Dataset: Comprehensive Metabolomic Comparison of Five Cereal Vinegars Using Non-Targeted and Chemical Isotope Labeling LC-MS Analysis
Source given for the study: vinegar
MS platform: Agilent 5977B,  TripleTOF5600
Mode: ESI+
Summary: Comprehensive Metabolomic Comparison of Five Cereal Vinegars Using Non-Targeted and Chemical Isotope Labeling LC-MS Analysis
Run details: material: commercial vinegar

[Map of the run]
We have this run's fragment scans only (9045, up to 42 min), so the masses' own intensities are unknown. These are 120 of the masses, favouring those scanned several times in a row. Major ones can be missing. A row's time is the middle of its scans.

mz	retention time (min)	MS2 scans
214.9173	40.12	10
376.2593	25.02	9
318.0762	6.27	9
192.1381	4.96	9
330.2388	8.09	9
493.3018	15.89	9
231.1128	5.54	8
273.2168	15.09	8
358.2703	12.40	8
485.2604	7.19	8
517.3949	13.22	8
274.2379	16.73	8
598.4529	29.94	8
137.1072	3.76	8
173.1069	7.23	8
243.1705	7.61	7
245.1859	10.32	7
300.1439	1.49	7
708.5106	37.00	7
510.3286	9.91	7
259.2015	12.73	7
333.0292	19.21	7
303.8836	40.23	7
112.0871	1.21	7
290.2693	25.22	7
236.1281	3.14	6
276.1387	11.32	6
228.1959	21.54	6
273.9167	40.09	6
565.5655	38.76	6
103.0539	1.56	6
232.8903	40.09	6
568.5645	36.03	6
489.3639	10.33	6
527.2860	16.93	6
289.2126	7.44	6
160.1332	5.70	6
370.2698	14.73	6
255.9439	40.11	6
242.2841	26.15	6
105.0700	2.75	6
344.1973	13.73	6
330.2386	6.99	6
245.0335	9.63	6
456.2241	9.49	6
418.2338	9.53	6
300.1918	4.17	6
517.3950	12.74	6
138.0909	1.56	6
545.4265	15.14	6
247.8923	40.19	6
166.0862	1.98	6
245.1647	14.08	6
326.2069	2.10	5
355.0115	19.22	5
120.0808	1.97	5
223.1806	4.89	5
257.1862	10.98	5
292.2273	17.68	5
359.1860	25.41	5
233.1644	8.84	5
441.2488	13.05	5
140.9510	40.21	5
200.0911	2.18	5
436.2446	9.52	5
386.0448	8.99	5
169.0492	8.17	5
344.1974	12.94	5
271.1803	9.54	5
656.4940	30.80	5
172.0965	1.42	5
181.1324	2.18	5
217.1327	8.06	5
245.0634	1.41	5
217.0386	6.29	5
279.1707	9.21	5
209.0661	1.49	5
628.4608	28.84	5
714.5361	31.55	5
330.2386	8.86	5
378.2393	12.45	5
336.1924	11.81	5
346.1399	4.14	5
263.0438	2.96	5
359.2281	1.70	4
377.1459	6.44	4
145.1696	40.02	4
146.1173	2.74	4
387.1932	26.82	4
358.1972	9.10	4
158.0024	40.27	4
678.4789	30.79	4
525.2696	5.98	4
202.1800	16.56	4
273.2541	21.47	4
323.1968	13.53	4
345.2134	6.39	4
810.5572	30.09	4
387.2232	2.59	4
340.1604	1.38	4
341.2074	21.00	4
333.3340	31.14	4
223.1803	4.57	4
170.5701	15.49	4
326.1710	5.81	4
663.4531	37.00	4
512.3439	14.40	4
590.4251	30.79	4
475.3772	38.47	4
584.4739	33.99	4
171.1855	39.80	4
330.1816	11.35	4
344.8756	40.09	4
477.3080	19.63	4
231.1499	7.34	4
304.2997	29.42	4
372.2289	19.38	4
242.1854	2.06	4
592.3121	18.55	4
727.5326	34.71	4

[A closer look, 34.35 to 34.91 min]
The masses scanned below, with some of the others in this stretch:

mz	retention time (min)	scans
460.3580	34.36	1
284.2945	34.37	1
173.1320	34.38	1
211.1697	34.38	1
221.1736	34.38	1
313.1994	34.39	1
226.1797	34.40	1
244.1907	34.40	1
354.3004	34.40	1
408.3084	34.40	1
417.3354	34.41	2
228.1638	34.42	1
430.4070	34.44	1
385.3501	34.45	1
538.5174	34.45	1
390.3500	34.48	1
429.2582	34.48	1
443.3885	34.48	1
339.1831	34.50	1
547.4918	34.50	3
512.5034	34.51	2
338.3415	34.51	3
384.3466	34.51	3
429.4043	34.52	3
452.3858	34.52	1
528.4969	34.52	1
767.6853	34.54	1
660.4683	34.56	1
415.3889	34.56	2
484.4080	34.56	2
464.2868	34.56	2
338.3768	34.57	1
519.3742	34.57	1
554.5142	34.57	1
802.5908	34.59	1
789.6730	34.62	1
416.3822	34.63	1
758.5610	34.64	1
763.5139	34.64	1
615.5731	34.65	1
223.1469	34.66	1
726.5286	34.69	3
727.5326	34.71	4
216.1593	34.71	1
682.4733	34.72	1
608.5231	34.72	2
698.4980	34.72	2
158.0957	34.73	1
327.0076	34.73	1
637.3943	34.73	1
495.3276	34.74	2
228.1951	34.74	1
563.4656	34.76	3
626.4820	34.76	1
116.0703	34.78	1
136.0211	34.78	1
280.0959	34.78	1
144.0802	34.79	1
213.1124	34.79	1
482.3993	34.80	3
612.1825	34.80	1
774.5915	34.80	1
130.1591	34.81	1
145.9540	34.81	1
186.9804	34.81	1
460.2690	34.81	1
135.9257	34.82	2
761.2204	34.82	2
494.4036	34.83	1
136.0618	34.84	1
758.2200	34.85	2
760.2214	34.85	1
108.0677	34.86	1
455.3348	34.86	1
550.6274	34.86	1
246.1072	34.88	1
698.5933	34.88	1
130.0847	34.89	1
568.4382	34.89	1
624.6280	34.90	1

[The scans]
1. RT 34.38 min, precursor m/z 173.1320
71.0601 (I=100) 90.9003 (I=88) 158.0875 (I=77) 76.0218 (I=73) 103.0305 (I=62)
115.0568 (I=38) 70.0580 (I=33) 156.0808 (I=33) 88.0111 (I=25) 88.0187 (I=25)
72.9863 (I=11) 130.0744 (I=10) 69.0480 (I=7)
Unknown.

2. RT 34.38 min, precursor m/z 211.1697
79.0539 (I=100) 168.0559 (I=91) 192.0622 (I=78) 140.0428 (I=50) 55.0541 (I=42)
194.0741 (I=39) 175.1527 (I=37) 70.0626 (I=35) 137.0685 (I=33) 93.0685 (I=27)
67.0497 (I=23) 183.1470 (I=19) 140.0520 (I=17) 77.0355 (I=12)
Best ion formula, uncertain: C13H23O2+.

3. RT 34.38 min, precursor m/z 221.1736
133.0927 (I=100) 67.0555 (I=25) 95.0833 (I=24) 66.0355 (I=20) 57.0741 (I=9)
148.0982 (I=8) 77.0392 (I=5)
Unknown.

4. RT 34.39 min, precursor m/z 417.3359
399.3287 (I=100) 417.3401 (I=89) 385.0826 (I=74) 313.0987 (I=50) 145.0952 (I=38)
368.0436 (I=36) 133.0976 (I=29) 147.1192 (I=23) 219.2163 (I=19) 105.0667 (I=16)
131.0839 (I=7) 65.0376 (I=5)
Ion formula C27H45O3+; adduct and structure open.

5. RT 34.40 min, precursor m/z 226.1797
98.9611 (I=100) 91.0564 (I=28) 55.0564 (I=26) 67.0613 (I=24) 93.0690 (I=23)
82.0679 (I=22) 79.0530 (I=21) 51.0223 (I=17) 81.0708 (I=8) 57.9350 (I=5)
Best ion formula, uncertain: C13H24NO2+. Some main peaks are unassigned, so the spectrum may be mixed.

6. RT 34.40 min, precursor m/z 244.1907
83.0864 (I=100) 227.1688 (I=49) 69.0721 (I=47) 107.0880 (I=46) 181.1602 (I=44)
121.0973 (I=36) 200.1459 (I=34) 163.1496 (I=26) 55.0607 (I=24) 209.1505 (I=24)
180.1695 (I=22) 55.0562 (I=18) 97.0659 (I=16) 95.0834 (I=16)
Ion formula C13H26NO3+; adduct and structure open.

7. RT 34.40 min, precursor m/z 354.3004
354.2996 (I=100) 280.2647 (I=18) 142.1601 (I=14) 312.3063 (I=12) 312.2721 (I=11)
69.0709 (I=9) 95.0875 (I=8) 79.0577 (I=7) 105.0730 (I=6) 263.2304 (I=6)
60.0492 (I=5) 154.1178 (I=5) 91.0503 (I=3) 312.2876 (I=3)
Ion formula C21H40NO3+; adduct and structure open.

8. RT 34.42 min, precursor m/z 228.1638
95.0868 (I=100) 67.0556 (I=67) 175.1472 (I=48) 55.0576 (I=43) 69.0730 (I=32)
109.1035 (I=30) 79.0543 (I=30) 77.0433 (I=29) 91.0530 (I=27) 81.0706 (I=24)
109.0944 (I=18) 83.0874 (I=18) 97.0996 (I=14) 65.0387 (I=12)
No annotation.

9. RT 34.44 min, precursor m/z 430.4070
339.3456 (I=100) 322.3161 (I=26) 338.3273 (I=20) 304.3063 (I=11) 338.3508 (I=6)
Best ion formula, uncertain: C25H53N2O3+. The selected precursor is its M+1 isotope peak.

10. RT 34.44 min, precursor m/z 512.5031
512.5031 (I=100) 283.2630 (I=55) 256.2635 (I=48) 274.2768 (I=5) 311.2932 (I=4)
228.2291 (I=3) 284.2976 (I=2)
Ion formula C32H66NO3+; adduct and structure open. Estimated probability 0.99.
Assigned peaks:
- m/z 512.5031 C32H66NO3+ precursor
- m/z 311.2932 C20H39O2+
- m/z 283.2630 C18H35O2+
- m/z 256.2635 C16H34NO+

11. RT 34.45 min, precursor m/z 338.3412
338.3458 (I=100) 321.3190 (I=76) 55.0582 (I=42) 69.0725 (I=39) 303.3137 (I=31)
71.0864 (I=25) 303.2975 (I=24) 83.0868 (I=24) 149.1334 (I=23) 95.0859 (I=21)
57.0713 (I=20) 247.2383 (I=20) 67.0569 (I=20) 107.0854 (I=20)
By mass alone: 107.0854 C8H11+, 95.0859 C7H11+, 83.0868 C6H11+, 71.0864 C5H11+.

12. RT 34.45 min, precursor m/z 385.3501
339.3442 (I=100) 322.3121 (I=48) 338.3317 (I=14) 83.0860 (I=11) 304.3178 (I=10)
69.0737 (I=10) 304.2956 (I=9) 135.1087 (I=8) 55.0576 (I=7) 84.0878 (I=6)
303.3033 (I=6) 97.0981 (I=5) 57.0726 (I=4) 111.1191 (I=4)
Mass differences fit CH2O2 to 339.3442. By mass alone: 83.0860 C6H11+.

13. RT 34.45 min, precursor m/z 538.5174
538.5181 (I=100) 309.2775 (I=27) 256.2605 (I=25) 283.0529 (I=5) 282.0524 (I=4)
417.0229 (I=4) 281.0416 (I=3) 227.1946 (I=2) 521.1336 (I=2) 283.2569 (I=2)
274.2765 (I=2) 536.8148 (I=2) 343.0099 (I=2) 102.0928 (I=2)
Best ion formula, uncertain: C34H68NO3+. A better scan would help confirm this.

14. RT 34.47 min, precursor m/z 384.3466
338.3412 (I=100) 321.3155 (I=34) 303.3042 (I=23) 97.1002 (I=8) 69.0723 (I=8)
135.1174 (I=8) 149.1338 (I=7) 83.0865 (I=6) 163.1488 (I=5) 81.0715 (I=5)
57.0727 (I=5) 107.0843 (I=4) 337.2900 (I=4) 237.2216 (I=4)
Ion C23H46NO3+, likely [M+H]+ of C23H45NO3; structure open. Estimated probability 0.95.
Chance of each structure for C23H45NO3 [M+H]+:
- 23-amino-23-oxotricosanoic acid, NC(=O)CCCCCCCCCCCCCCCCCCCCCC(=O)O: 0.14
- none of these: 0.86
Assigned peaks:
- m/z 338.3412 C22H44NO+ loss of CH2O2
- m/z 321.3155 C22H41O+ loss of CH5NO2
- m/z 303.3042 C22H39+
- m/z 237.2216 C16H29O+
- m/z 163.1488 C12H19+
- m/z 149.1338 C11H17+
- m/z 135.1174 C10H15+
- m/z 83.0865 C6H11+

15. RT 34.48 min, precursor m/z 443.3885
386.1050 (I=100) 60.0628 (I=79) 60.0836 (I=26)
Best ion formula, uncertain: C30H51O2+.

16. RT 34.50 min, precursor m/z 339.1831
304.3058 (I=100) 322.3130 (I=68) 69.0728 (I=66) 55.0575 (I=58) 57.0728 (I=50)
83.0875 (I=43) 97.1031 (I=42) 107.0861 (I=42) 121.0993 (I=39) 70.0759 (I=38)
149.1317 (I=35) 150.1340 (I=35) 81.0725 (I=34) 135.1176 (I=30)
By mass alone: 135.1176 C10H15+, 107.0861 C8H11+.

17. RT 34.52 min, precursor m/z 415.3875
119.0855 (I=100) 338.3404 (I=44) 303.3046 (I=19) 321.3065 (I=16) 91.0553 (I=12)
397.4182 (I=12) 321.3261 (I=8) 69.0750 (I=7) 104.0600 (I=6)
By mass alone: 119.0855 C9H11+, 91.0553 C7H7+. Candidate ion formulas, none certain: C24H51N2O3+ 0.45.

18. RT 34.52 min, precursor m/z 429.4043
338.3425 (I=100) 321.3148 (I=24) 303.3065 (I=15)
Ion formula C25H53N2O3+; adduct and structure open. Estimated probability 0.97.
Assigned peaks:
- m/z 338.3425 C22H44NO+ loss of C3H9NO2
- m/z 321.3148 C22H41O+
- m/z 303.3065 C22H39+

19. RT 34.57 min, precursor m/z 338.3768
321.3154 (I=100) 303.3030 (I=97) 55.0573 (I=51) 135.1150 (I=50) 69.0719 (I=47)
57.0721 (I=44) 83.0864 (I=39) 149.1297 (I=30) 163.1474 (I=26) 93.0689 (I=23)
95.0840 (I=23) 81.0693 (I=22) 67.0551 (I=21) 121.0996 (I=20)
By mass alone: 83.0864 C6H11+, 67.0551 C5H7+.

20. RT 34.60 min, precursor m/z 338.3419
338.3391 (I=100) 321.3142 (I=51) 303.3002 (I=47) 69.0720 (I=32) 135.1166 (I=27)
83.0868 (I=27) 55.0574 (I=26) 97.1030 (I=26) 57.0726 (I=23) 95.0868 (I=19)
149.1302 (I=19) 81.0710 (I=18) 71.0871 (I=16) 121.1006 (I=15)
By mass alone: 135.1166 C10H15+, 95.0868 C7H11+, 83.0868 C6H11+, 81.0710 C6H9+.

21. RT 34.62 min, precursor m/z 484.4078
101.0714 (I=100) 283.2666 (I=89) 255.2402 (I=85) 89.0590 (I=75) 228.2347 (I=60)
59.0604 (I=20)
By mass alone: 101.0714 C4H9N2O+, 89.0590 C4H9O2+, 59.0604 C2H7N2+. Often a marker: 89.0590 (polyethylene glycol unit); isomers are possible.

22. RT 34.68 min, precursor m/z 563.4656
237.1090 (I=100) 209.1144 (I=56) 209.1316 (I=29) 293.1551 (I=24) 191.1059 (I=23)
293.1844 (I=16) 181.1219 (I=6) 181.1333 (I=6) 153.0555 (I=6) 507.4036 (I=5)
By mass alone: 153.0555 C8H9O3+. Candidate ion formulas, none certain: C30H63N2O7+ 0.10.

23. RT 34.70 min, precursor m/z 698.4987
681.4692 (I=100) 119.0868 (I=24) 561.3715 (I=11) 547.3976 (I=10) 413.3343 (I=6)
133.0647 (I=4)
Best ion formula, uncertain: C42H68NO7+. Estimated probability 0.58.
Chance of each structure for C42H64O7 [M+NH4]+:
- CCCCCCCCCCCCCCCCCC(=O)OCC(O)C1OC(c2ccc(C)c(C)c2)OC2COC(c3ccc(C)c(C)c3)OC21: 0.14
- none of these: 0.86
Assigned peaks:
- m/z 681.4692 C42H65O7+ loss of NH3
- m/z 547.3976 C33H55O6+
- m/z 133.0647 C9H9O+
- m/z 119.0868 C9H11+

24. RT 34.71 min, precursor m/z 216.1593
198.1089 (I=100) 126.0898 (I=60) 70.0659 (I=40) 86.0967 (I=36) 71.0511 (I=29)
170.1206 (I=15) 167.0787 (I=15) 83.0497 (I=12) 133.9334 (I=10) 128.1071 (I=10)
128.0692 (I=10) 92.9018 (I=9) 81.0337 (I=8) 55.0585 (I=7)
Ion C11H22NO3+, likely [M+H]+ of C11H21NO3; structure open.

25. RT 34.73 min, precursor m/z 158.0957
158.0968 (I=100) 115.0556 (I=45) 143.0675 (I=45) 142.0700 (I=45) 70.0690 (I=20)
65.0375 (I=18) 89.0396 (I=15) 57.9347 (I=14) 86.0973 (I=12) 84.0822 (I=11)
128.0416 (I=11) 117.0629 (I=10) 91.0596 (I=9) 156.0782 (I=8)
Ion formula C11H12N+; adduct and structure open.

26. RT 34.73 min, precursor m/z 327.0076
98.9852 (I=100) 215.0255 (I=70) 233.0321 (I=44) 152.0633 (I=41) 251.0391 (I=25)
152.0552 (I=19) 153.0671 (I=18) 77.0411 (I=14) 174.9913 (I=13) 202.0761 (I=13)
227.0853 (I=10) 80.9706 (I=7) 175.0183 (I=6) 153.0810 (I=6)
Best ion formula, uncertain: C9H19Cl3O4P+. A better scan would help confirm this.

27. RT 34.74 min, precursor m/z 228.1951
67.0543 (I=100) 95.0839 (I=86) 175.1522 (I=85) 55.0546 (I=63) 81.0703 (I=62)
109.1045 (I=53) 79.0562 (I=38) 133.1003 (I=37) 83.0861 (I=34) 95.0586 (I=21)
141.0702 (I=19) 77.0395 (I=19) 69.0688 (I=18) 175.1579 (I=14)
Ion C13H26NO2+, likely [M+H]+ of C13H25NO2; structure open. A better scan would help confirm this. Estimated probability 0.72.
Assigned peaks:
- m/z 133.1003 C10H13+
- m/z 83.0861 C6H11+
- m/z 81.0703 C6H9+
- m/z 77.0395 C6H5+
- m/z 69.0688 C5H9+
- m/z 67.0543 C5H7+
- m/z 55.0546 C4H7+

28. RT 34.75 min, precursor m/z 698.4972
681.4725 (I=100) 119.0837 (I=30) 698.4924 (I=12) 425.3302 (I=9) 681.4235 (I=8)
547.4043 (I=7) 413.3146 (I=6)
Best ion formula, uncertain: C42H68NO7+. Estimated probability 0.58.
Chance of each structure for C42H64O7 [M+NH4]+:
- CCCCCCCCCCCCCCCCCC(=O)OCC(O)C1OC(c2ccc(C)c(C)c2)OC2COC(c3ccc(C)c(C)c3)OC21: 0.14
- none of these: 0.86
Assigned peaks:
- m/z 698.4924 C42H68NO7+ precursor
- m/z 681.4725 C42H65O7+ loss of NH3

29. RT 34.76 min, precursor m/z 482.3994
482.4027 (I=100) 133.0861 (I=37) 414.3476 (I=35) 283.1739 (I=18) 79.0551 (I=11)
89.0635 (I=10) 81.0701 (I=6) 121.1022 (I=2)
By mass alone: 121.1022 C9H13+, 81.0701 C6H9+, 79.0551 C6H7+.

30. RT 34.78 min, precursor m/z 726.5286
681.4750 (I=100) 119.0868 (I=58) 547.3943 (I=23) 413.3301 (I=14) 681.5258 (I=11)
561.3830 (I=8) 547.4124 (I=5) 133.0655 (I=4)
Mass differences fit C2H7N to 681.4750. By mass alone: 119.0868 C9H11+.

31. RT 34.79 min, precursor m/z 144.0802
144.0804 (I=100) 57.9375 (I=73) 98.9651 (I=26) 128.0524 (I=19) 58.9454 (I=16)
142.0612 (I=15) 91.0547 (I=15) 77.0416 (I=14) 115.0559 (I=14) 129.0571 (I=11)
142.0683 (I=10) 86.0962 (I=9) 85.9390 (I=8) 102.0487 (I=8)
Best ion formula, uncertain: C10H10N+. May be an in-source fragment. Some main peaks are unassigned, so the spectrum may be mixed.

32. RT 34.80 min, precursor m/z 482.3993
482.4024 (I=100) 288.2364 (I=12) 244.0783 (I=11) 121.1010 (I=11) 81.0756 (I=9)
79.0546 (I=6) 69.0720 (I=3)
By mass alone: 121.1010 C9H13+, 79.0546 C6H7+.

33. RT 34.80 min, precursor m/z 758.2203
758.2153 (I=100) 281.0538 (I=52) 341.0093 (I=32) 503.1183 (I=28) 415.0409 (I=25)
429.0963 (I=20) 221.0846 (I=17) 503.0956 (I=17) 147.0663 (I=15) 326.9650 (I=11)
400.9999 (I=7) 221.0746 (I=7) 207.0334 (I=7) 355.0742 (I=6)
Likely siloxane background ion. Estimated probability 0.95.

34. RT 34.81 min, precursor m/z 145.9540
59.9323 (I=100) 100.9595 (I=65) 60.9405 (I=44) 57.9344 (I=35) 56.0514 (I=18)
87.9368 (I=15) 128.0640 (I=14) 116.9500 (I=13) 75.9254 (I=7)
Likely inorganic or metal-containing ion. Estimated probability 0.80.

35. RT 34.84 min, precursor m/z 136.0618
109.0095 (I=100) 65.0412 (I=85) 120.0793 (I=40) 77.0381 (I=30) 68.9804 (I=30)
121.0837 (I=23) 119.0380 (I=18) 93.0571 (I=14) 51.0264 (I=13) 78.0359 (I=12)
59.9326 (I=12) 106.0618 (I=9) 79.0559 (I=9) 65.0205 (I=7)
Ion formula C5H6N5+; adduct and structure open. Some main peaks are unassigned, so the spectrum may be mixed.

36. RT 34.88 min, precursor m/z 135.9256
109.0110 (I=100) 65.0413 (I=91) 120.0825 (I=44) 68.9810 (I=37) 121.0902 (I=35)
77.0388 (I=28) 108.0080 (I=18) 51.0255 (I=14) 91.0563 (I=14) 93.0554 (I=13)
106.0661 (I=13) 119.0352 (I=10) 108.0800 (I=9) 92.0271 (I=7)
Unknown.

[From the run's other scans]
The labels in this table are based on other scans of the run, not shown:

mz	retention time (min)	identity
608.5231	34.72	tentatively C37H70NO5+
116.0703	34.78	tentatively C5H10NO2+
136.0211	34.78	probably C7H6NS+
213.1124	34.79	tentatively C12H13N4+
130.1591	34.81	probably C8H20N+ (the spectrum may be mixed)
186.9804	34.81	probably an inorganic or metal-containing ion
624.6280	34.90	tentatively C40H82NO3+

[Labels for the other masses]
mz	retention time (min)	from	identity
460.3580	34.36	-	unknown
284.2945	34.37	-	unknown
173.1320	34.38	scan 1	unknown
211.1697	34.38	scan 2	tentatively C13H23O2+
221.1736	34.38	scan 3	unknown
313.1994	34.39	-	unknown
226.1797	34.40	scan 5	tentatively C13H24NO2+ (the spectrum may be mixed)
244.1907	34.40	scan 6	probably C13H26NO3+
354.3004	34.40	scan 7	probably C21H40NO3+
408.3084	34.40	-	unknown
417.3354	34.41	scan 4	probably C27H45O3+
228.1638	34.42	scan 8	unknown
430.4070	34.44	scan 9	perhaps an isotope peak of C25H53N2O3+
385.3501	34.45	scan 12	unknown
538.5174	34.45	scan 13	tentatively C34H68NO3+
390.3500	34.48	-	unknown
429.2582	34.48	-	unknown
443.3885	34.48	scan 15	tentatively C30H51O2+
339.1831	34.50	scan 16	unknown
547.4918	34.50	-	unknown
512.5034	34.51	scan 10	C32H66NO3+
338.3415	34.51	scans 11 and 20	unknown
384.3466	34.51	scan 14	probably C23H45NO3 [M+H]+
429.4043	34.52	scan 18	C25H53N2O3+
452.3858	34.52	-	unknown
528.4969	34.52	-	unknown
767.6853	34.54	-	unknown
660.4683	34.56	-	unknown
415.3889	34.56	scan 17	unknown
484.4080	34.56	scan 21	unknown
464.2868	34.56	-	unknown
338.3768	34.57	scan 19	unknown
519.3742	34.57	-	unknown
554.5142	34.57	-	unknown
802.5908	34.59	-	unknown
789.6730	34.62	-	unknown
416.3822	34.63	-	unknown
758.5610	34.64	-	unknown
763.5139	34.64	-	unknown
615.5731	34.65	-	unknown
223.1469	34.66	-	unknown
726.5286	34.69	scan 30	unknown
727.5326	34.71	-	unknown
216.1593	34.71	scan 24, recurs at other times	probably C11H21NO3 [M+H]+ (perhaps background, or a peak's tail)
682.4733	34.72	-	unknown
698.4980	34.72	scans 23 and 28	tentatively C42H68NO7+
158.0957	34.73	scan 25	probably C11H12N+
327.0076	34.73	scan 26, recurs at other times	tentatively C9H19Cl3O4P+ (perhaps background, or a peak's tail)
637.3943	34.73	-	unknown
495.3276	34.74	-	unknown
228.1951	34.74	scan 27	probably C13H25NO2 [M+H]+
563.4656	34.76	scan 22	unknown
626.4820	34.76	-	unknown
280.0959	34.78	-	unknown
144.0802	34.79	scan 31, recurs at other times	tentatively C10H10N+ (the spectrum may be mixed) (perhaps background, or a peak's tail)
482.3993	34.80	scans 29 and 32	unknown
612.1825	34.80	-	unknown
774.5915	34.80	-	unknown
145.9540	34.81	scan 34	probably an inorganic or metal-containing ion
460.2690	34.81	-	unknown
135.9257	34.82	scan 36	unknown
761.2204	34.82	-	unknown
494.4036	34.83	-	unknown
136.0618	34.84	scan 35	probably C5H6N5+ (the spectrum may be mixed)
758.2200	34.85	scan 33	probably a siloxane background ion
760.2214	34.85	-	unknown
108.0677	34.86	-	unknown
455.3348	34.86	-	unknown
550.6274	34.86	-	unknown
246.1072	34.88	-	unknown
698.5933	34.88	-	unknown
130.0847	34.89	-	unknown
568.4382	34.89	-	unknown